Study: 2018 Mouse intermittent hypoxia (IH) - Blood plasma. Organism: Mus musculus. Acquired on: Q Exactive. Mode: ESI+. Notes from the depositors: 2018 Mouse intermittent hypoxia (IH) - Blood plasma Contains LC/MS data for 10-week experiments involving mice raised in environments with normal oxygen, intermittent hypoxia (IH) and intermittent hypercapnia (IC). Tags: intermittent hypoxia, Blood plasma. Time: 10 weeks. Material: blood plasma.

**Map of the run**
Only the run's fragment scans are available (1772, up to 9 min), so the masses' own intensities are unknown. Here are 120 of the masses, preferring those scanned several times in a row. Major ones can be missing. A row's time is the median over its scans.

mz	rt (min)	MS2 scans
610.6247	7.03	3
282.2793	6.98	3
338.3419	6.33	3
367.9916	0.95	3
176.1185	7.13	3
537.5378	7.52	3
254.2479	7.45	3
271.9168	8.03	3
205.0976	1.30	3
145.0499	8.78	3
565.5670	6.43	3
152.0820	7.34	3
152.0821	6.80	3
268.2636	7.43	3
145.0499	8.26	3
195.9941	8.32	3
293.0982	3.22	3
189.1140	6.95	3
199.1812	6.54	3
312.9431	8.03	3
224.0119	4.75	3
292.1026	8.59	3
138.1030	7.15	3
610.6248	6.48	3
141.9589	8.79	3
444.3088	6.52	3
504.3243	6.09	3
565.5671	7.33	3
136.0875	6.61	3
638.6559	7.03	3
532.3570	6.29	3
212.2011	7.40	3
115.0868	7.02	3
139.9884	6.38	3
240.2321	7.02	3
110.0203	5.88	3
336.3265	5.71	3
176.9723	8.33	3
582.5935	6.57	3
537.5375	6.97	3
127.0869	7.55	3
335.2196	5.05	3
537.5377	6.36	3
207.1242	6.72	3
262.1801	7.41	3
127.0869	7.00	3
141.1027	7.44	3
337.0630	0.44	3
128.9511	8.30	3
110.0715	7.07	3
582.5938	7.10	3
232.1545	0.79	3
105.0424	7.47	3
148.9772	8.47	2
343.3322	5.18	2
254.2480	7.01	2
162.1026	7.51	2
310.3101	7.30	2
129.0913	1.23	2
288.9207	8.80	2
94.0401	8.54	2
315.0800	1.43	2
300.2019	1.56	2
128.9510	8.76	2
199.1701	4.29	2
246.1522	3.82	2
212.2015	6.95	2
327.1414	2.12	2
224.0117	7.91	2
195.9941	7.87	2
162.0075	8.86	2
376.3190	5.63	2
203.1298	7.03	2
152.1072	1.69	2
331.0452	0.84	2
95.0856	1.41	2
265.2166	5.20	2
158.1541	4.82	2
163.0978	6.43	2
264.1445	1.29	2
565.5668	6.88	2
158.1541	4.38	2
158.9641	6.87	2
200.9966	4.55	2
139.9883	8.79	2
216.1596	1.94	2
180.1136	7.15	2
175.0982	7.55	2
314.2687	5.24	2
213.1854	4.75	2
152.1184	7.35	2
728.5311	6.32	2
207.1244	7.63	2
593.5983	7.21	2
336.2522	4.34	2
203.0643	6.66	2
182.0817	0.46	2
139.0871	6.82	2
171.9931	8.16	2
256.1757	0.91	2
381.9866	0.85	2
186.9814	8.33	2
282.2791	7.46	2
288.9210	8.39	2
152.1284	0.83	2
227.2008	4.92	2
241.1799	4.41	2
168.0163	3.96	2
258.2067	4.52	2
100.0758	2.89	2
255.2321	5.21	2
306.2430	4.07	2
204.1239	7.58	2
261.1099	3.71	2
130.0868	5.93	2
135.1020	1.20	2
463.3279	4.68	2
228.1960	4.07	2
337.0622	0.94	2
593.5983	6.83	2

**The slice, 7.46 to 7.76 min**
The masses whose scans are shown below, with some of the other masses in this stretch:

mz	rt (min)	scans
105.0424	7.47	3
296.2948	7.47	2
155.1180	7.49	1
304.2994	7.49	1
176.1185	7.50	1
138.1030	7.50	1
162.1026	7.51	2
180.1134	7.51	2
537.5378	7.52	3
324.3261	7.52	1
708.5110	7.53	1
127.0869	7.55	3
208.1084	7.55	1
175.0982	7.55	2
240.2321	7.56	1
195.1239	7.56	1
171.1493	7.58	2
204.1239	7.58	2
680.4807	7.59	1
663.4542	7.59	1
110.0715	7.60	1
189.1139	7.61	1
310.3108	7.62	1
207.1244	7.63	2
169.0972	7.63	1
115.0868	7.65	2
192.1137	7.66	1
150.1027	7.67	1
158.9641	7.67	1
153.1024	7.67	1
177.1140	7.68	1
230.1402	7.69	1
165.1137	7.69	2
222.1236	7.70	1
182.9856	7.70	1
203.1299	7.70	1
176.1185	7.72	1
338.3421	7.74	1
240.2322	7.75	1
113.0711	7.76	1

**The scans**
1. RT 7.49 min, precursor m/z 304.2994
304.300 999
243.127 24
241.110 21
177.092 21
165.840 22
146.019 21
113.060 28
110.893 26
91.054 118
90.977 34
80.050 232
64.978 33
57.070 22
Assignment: Likely Cetylpyridinium, CCCCCCCCCCCCCCCC[n+]1ccccc1 or a close isomer (C21H38N, [M]+). This scan alone may not settle the call. Confidence 0.81.
Peak formulas, by exact mass:
304.300 C21H38N+ precursor
91.054 C7H7+
80.050 C5H6N+
57.070 C4H9+

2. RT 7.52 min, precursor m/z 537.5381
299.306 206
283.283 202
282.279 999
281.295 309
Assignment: Tentatively N-[2-(hexadecanoylamino)ethyl]hexadecanamide, CCCCCCCCCCCCCCCC(=O)NCCNC(=O)CCCCCCCCCCCCCCC or a related isomer (C34H68N2O2, [M+H]+). Confidence 0.68.
Peak formulas, by exact mass:
299.306 C18H39N2O+
282.279 C18H36NO+
281.295 C18H37N2+

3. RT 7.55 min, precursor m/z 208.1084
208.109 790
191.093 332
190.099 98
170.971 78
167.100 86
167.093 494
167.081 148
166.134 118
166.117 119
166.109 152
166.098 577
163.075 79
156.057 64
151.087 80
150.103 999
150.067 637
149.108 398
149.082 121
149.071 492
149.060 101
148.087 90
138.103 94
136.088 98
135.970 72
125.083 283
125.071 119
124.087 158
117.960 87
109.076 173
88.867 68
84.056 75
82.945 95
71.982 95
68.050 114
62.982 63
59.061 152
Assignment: Tentative composition C10H14N3O2+. The call may need more than this one scan. Confidence 0.75.
Peak formulas, by exact mass:
208.109 C10H14N3O2+ precursor
190.099 C10H12N3O+ (loss of H2O)
167.081 C8H11N2O2+ (loss of C2H3N)
166.098 C8H12N3O+ (loss of C2H2O)
156.057 C9H6N3+
151.087 C8H11N2O+ (loss of C2H3NO)
150.103 C8H12N3+ (loss of C2H2O2)
150.067 C7H8N3O+ (loss of C3H6O)
149.108 C9H13N2+ (loss of CHNO2)
149.071 C8H9N2O+ (loss of C2H5NO)
149.060 C9H9O2+ (loss of CH5N3)
148.087 C8H10N3+ (loss of C2H4O2)
138.103 C7H12N3+ (loss of C3H2O2)
136.088 C7H10N3+ (loss of C3H4O2)
125.071 C6H9N2O+ (loss of C4H5NO)
124.087 C6H10N3+ (loss of C4H4O2)
109.076 C6H9N2+ (loss of C4H5NO2)
84.056 C3H6N3+
68.050 C4H6N+
59.061 C2H7N2+

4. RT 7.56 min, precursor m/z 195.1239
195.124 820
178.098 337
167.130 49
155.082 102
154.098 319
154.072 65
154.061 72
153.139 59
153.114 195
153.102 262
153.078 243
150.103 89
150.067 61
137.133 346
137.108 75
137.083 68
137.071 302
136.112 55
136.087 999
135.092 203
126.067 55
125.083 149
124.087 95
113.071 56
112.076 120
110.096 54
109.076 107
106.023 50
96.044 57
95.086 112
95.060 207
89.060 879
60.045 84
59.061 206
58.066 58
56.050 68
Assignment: Tentative composition C9H15N4O+. Another ion of the same compound would help confirm this. Confidence 0.88.
Peak formulas, by exact mass:
195.124 C9H15N4O+ precursor
178.098 C9H12N3O+ (loss of NH3)
167.130 C8H15N4+ (loss of CO)
154.098 C7H12N3O+ (loss of C2H3N)
153.114 C7H13N4+ (loss of C2H2O)
153.102 C8H13N2O+ (loss of CH2N2)
153.078 C6H9N4O+ (loss of C3H6)
150.103 C8H12N3+ (loss of CH3NO)
150.067 C7H8N3O+ (loss of C2H7N)
137.108 C8H13N2+ (loss of CH2N2O)
137.083 C6H9N4+ (loss of C3H6O)
137.071 C7H9N2O+ (loss of C2H6N2)
136.087 C7H10N3+ (loss of C2H5NO)
135.092 C8H11N2+ (loss of CH4N2O)
126.067 C5H8N3O+ (loss of C4H7N)
125.083 C5H9N4+ (loss of C4H6O)
124.087 C6H10N3+ (loss of C3H5NO)
113.071 C5H9N2O+ (loss of C4H6N2)
112.076 C6H10NO+ (loss of C3H5N3)
110.096 C7H12N+ (loss of C2H3N3O)
109.076 C6H9N2+ (loss of C3H6N2O)
96.044 C5H6NO+ (loss of C4H9N3)
95.086 C7H11+
95.060 C5H7N2+
60.045 C2H6NO+
59.061 C2H7N2+
58.066 C3H8N+
56.050 C3H6N+

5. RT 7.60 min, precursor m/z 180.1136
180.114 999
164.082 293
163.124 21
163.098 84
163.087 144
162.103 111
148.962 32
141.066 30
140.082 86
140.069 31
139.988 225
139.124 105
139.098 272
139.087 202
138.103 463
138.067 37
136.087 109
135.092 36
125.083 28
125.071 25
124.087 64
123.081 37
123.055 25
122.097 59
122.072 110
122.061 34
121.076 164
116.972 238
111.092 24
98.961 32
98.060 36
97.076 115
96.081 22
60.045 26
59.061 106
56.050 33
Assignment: Tentative composition C9H14N3O+. Confidence 0.75.
Peak formulas, by exact mass:
180.114 C9H14N3O+ precursor
164.082 C8H10N3O+ (loss of CH4)
163.087 C9H11N2O+ (loss of NH3)
162.103 C9H12N3+ (loss of H2O)
140.082 C6H10N3O+ (loss of C3H4)
139.087 C7H11N2O+ (loss of C2H3N)
138.103 C7H12N3+ (loss of C2H2O)
138.067 C6H8N3O+ (loss of C3H6)
136.087 C7H10N3+ (loss of C2H4O)
135.092 C8H11N2+ (loss of CH3NO)
125.071 C6H9N2O+ (loss of C3H5N)
124.087 C6H10N3+ (loss of C3H4O)
123.081 C8H11O+ (loss of CH3N3)
123.055 C6H7N2O+ (loss of C3H7N)
122.097 C8H12N+ (loss of CH2N2O)
122.072 C6H8N3+ (loss of C3H6O)
122.061 C7H8NO+ (loss of C2H6N2)
121.076 C7H9N2+ (loss of C2H5NO)
111.092 C6H11N2+ (loss of C3H3NO)
98.060 C5H8NO+ (loss of C4H6N2)
97.076 C5H9N2+ (loss of C4H5NO)
96.081 C6H10N+ (loss of C3H4N2O)
60.045 C2H6NO+
59.061 C2H7N2+
56.050 C3H6N+

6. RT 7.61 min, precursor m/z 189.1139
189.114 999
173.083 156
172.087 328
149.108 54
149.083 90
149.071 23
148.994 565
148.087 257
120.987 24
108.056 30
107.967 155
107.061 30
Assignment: Tentative composition C10H13N4+. This scan alone may not settle the call. Confidence 0.78.
Peak formulas, by exact mass:
189.114 C10H13N4+ precursor
173.083 C9H9N4+ (loss of CH4)
172.087 C10H10N3+ (loss of NH3)
149.108 C9H13N2+ (loss of CN2)
149.083 C7H9N4+ (loss of C3H4)
148.087 C8H10N3+ (loss of C2H3N)
108.056 C5H6N3+ (loss of C5H7N)
107.061 C6H7N2+ (loss of C4H6N2)

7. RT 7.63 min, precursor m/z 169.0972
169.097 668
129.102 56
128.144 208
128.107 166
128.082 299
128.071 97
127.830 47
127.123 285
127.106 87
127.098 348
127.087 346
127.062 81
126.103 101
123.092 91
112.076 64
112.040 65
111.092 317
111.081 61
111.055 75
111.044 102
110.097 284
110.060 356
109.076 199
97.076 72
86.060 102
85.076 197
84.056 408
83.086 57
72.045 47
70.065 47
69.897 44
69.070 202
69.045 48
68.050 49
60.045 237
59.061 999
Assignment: C8H13N2O2+; most likely C8H12N2O2 as [M+H]+. No structure assigned. Confidence 0.75.
Peak formulas, by exact mass:
169.097 C8H13N2O2+ precursor
128.071 C6H10NO2+ (loss of C2H3N)
127.087 C6H11N2O+ (loss of C2H2O)
123.092 C7H11N2+ (loss of CH2O2)
112.076 C6H10NO+ (loss of C2H3NO)
112.040 C5H6NO2+ (loss of C3H7N)
111.092 C6H11N2+ (loss of C2H2O2)
111.081 C7H11O+ (loss of CH2N2O)
111.055 C5H7N2O+ (loss of C3H6O)
111.044 C6H7O2+ (loss of C2H6N2)
110.097 C7H12N+ (loss of CHNO2)
110.060 C6H8NO+ (loss of C2H5NO)
109.076 C6H9N2+ (loss of C2H4O2)
97.076 C5H9N2+ (loss of C3H4O2)
85.076 C4H9N2+ (loss of C4H4O2)
83.086 C6H11+ (loss of C2H2N2O2)
72.045 C3H6NO+ (loss of C5H7NO)
70.065 C4H8N+ (loss of C4H5NO2)
69.070 C5H9+
69.045 C3H5N2+
68.050 C4H6N+
60.045 C2H6NO+
59.061 C2H7N2+

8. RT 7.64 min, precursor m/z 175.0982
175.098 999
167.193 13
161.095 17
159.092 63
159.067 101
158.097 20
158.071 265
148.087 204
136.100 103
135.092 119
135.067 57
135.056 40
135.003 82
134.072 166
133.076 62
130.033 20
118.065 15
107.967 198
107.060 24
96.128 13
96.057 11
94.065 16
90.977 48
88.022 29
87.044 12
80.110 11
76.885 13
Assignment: Tentative composition C9H11N4+. Confidence 0.70.
Peak formulas, by exact mass:
175.098 C9H11N4+ precursor
159.067 C8H7N4+ (loss of CH4)
158.071 C9H8N3+ (loss of NH3)
148.087 C8H10N3+ (loss of HCN)
135.092 C8H11N2+ (loss of CN2)
135.067 C6H7N4+ (loss of C3H4)
134.072 C7H8N3+ (loss of C2H3N)
133.076 C8H9N2+ (loss of CH2N2)
118.065 C8H8N+ (loss of CH3N3)
107.060 C6H7N2+ (loss of C3H4N2)
96.057 C4H6N3+ (loss of C5H5N)
94.065 C6H8N+ (loss of C3H3N3)

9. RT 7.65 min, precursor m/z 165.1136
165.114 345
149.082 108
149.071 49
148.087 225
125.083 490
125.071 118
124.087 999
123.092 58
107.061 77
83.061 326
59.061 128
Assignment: The ion is C8H13N4+. Confidence 1.00.
Peak formulas, by exact mass:
165.114 C8H13N4+ precursor
149.082 C7H9N4+ (loss of CH4)
148.087 C8H10N3+ (loss of NH3)
125.083 C5H9N4+ (loss of C3H4)
124.087 C6H10N3+ (loss of C2H3N)
123.092 C7H11N2+ (loss of CH2N2)
107.061 C6H7N2+ (loss of C2H6N2)
83.061 C4H7N2+ (loss of C4H6N2)
59.061 C2H7N2+

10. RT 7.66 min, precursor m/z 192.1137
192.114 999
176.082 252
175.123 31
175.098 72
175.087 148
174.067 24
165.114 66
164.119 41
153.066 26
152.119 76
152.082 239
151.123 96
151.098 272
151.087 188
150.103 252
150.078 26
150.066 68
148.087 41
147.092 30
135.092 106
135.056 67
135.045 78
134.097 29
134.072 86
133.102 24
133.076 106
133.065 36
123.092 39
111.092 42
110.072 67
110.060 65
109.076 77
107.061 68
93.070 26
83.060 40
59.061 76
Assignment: Tentative composition C10H14N3O+. This scan alone may not settle the call. Confidence 0.79.
Peak formulas, by exact mass:
192.114 C10H14N3O+ precursor
176.082 C9H10N3O+ (loss of CH4)
175.087 C10H11N2O+ (loss of NH3)
164.119 C9H14N3+ (loss of CO)
152.082 C7H10N3O+ (loss of C3H4)
151.087 C8H11N2O+ (loss of C2H3N)
150.103 C8H12N3+ (loss of C2H2O)
150.066 C7H8N3O+ (loss of C3H6)
148.087 C8H10N3+ (loss of C2H4O)
147.092 C9H11N2+ (loss of CH3NO)
135.092 C8H11N2+ (loss of C2H3NO)
135.056 C7H7N2O+ (loss of C3H7N)
134.097 C9H12N+ (loss of CH2N2O)
134.072 C7H8N3+ (loss of C3H6O)
133.076 C8H9N2+ (loss of C2H5NO)
133.065 C9H9O+ (loss of CH5N3)
123.092 C7H11N2+ (loss of C3H3NO)
111.092 C6H11N2+ (loss of C4H3NO)
110.072 C5H8N3+ (loss of C5H6O)
110.060 C6H8NO+ (loss of C4H6N2)
109.076 C6H9N2+ (loss of C4H5NO)
107.061 C6H7N2+ (loss of C4H7NO)
93.070 C7H9+ (loss of C3H5N3O)
83.060 C4H7N2+
59.061 C2H7N2+

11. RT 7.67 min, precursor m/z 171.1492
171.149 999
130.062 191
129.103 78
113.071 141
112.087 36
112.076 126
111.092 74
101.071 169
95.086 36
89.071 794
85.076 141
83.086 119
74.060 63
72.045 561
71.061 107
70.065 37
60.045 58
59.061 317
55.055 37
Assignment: C9H19N2O+; most likely C9H18N2O as [M+H]+. No structure assigned. Confidence 0.91.
Chance of each structure for C9H18N2O [M+H]+:
N-[(cyclohexylamino)methyl]acetamide, CC(=O)NCNC1CCCCC1 (0.05)
3-(cyclohexylamino)propanamide, NC(=O)CCNC1CCCCC1 (0.04)
3-Cyclohexyl-1,1-dimethylurea, CN(C)C(=O)NC1CCCCC1 (0.03)
something else (0.88)
Peak formulas, by exact mass:
171.149 C9H19N2O+ precursor
129.103 C6H13N2O+ (loss of C3H6)
113.071 C5H9N2O+ (loss of C4H10)
112.076 C6H10NO+ (loss of C3H9N)
111.092 C6H11N2+ (loss of C3H8O)
101.071 C4H9N2O+ (loss of C5H10)
95.086 C7H11+ (loss of C2H8N2O)
89.071 C3H9N2O+ (loss of C6H10)
85.076 C4H9N2+ (loss of C5H10O)
83.086 C6H11+ (loss of C3H8N2O)
74.060 C3H8NO+ (loss of C6H11N)
72.045 C3H6NO+ (loss of C6H13N)
71.061 C3H7N2+
70.065 C4H8N+
60.045 C2H6NO+
59.061 C2H7N2+
55.055 C4H7+

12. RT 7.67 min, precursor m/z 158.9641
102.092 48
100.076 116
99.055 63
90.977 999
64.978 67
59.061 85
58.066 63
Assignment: Reads as salt cluster ion. This scan alone may not settle the call. Confidence 0.78.

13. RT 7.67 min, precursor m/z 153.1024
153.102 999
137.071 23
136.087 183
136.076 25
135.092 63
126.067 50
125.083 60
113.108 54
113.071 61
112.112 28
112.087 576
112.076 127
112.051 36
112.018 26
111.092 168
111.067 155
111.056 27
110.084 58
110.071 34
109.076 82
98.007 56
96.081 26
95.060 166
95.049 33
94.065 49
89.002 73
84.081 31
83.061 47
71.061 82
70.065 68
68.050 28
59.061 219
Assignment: Tentative composition C8H13N2O+. Confidence 0.76.
Peak formulas, by exact mass:
153.102 C8H13N2O+ precursor
137.071 C7H9N2O+ (loss of CH4)
136.076 C8H10NO+ (loss of NH3)
135.092 C8H11N2+ (loss of H2O)
113.071 C5H9N2O+ (loss of C3H4)
112.076 C6H10NO+ (loss of C2H3N)
111.092 C6H11N2+ (loss of C2H2O)
111.056 C5H7N2O+ (loss of C3H6)
109.076 C6H9N2+ (loss of C2H4O)
96.081 C6H10N+ (loss of C2H3NO)
95.060 C5H7N2+ (loss of C3H6O)
95.049 C6H7O+ (loss of C2H6N2)
94.065 C6H8N+ (loss of C2H5NO)
84.081 C5H10N+ (loss of C3H3NO)
83.061 C4H7N2+ (loss of C4H6O)
71.061 C3H7N2+ (loss of C5H6O)
70.065 C4H8N+ (loss of C4H5NO)
68.050 C4H6N+ (loss of C4H7NO)
59.061 C2H7N2+ (loss of C6H6O)

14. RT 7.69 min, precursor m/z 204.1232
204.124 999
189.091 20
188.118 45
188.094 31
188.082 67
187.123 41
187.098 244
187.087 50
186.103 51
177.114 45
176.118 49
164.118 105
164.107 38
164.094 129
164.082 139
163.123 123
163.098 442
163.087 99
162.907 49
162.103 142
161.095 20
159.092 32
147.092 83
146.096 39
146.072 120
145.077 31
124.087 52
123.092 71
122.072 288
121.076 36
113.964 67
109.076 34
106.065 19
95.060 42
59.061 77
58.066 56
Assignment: Precursor loses NH3 to 187.098, HCN to 177.114, C6H10O4 to 58.066. Small ions: 164.094 C7H10N5+, 163.098 C8H11N4+, 162.103 C9H12N3+, 159.092 C10H11N2+, 147.092 C9H11N2+, 146.072 C8H8N3+, 145.077 C9H9N2+, 124.087 C6H10N3+, 123.092 C7H11N2+, 122.072 C6H8N3+, 121.076 C7H9N2+, 109.076 C6H9N2+, 95.060 C5H7N2+, 59.061 C2H7N2+, 58.066 C3H8N+.

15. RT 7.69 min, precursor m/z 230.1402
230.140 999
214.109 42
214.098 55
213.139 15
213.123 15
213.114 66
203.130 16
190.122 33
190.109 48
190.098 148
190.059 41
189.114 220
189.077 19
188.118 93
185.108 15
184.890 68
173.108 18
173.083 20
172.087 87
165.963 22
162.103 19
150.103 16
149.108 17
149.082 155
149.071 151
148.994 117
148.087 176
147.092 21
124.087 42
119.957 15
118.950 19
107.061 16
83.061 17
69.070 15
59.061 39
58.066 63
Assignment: Tentative composition C12H16N5+. Confidence 0.74.
Peak formulas, by exact mass:
230.140 C12H16N5+ precursor
214.109 C11H12N5+ (loss of CH4)
213.114 C12H13N4+ (loss of NH3)
203.130 C11H15N4+ (loss of HCN)
190.122 C10H14N4+•
190.109 C9H12N5+ (loss of C3H4)
189.114 C10H13N4+ (loss of C2H3N)
188.118 C11H14N3+ (loss of CH2N2)
173.108 C11H13N2+ (loss of CH3N3)
173.083 C9H9N4+ (loss of C3H7N)
172.087 C10H10N3+ (loss of C2H6N2)
162.103 C9H12N3+ (loss of C3H4N2)
150.103 C8H12N3+ (loss of C4H4N2)
149.108 C9H13N2+ (loss of C3H3N3)
149.082 C7H9N4+ (loss of C5H7N)
148.087 C8H10N3+ (loss of C4H6N2)
147.092 C9H11N2+ (loss of C3H5N3)
124.087 C6H10N3+
107.061 C6H7N2+
83.061 C4H7N2+
69.070 C5H9+
59.061 C2H7N2+
58.066 C3H8N+

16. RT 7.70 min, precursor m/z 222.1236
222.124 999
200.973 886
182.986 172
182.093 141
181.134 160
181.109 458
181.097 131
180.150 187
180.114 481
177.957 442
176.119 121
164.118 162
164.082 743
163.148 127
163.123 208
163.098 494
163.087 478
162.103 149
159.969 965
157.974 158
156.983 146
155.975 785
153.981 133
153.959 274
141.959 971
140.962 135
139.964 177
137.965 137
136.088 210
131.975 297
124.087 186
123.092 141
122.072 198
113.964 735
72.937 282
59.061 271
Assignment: Precursor loses C2H2O to 180.114, CH2O2 to 176.119, C2H4O2 to 162.103. Small ions: 164.118 C9H14N3+, 163.123 C10H15N2+, 163.098 C8H11N4+, 162.103 C9H12N3+, 136.088 C7H10N3+, 124.087 C6H10N3+, 123.092 C7H11N2+, 122.072 C6H8N3+, 59.061 C2H7N2+.

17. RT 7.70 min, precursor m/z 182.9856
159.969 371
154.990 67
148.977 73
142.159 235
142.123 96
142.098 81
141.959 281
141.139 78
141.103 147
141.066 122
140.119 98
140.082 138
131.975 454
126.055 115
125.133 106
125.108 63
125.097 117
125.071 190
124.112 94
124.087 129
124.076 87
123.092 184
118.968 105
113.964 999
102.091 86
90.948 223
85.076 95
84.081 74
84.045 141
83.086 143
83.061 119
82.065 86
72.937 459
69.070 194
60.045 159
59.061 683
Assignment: Reads as inorganic or metal-containing ion. This scan alone may not settle the call. Confidence 0.78.

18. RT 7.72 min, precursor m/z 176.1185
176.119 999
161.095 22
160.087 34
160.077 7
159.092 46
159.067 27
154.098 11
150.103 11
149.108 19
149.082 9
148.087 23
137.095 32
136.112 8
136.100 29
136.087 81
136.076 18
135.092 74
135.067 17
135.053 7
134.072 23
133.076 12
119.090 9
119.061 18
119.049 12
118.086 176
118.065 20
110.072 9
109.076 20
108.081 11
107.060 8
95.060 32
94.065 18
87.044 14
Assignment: Tentative composition C10H14N3+. This scan alone may not settle the call. Confidence 0.89.
Peak formulas, by exact mass:
176.119 C10H14N3+ precursor
161.095 C9H11N3+•
160.087 C9H10N3+ (loss of CH4)
159.092 C10H11N2+ (loss of NH3)
150.103 C8H12N3+ (loss of C2H2)
149.108 C9H13N2+ (loss of HCN)
148.087 C8H10N3+ (loss of C2H4)
137.095 C7H11N3+•
136.112 C9H14N+ (loss of CN2)
136.100 C8H12N2+•
136.087 C7H10N3+ (loss of C3H4)
135.092 C8H11N2+ (loss of C2H3N)
134.072 C7H8N3+ (loss of C3H6)
133.076 C8H9N2+ (loss of C2H5N)
119.061 C7H7N2+ (loss of C3H7N)
118.065 C8H8N+ (loss of C2H6N2)
110.072 C5H8N3+ (loss of C5H6)
109.076 C6H9N2+ (loss of C4H5N)
108.081 C7H10N+ (loss of C3H4N2)
107.060 C6H7N2+ (loss of C4H7N)
95.060 C5H7N2+ (loss of C5H7N)
94.065 C6H8N+ (loss of C4H6N2)

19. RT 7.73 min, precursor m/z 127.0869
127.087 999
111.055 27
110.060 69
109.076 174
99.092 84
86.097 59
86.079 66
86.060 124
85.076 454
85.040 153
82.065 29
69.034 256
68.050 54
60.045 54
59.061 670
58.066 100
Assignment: The ion is C6H11N2O+. Confidence 1.00.
Peak formulas, by exact mass:
127.087 C6H11N2O+ precursor
111.055 C5H7N2O+ (loss of CH4)
110.060 C6H8NO+ (loss of NH3)
109.076 C6H9N2+ (loss of H2O)
99.092 C5H11N2+ (loss of CO)
86.060 C4H8NO+ (loss of C2H3N)
85.076 C4H9N2+ (loss of C2H2O)
85.040 C3H5N2O+ (loss of C3H6)
82.065 C5H8N+ (loss of CH3NO)
69.034 C4H5O+ (loss of C2H6N2)
68.050 C4H6N+ (loss of C2H5NO)
60.045 C2H6NO+ (loss of C4H5N)
59.061 C2H7N2+ (loss of C4H4O)
58.066 C3H8N+ (loss of C3H3NO)

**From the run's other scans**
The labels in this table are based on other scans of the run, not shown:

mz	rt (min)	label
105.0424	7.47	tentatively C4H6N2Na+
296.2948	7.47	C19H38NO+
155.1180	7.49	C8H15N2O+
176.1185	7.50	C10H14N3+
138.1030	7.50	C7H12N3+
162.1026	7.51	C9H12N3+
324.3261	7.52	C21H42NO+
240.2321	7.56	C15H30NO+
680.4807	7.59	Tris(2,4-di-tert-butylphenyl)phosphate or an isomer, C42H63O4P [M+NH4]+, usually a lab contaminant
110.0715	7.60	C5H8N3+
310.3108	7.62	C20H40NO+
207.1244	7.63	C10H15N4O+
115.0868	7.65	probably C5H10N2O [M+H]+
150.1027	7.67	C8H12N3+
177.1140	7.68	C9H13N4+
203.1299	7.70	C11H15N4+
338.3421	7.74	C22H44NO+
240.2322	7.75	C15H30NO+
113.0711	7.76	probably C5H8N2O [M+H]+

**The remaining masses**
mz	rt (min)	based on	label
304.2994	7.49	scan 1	likely Cetylpyridinium or an isomer, C21H38N [M]+, usually a lab contaminant
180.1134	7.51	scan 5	tentatively C9H14N3O+
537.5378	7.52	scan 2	tentatively N-[2-(hexadecanoylamino)ethyl]hexadecanamide or an isomer, C34H68N2O2 [M+H]+, usually a lab contaminant
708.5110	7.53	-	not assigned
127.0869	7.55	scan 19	C6H11N2O+
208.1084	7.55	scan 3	tentatively C10H14N3O2+
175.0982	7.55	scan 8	tentatively C9H11N4+
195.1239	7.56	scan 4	tentatively C9H15N4O+
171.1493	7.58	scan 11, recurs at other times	probably C9H18N2O [M+H]+ (perhaps background, or a peak's tail)
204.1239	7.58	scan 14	not assigned
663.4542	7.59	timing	probably [M+H]+ of the molecule that gives 680.4807 (Tris(2,4-di-tert-butylphenyl)phosphate or an isomer), usually a lab contaminant
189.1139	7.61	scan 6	tentatively C10H13N4+
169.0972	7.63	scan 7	probably C8H12N2O2 [M+H]+
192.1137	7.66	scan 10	tentatively C10H14N3O+
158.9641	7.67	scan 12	probably a salt cluster ion
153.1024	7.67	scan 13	tentatively C8H13N2O+
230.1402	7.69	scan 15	tentatively C12H16N5+
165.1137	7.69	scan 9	C8H13N4+
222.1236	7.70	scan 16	not assigned
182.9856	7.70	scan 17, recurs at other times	probably an inorganic or metal-containing ion (perhaps background, or a peak's tail)
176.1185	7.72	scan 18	tentatively C10H14N3+

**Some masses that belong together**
- At 7.59 min, 2 masses probably come from one molecule, Tris(2,4-di-tert-butylphenyl)phosphate or an isomer (C42H63O4P), usually a lab contaminant: 680.4807 [M+NH4]+ and 663.4542 [M+H]+.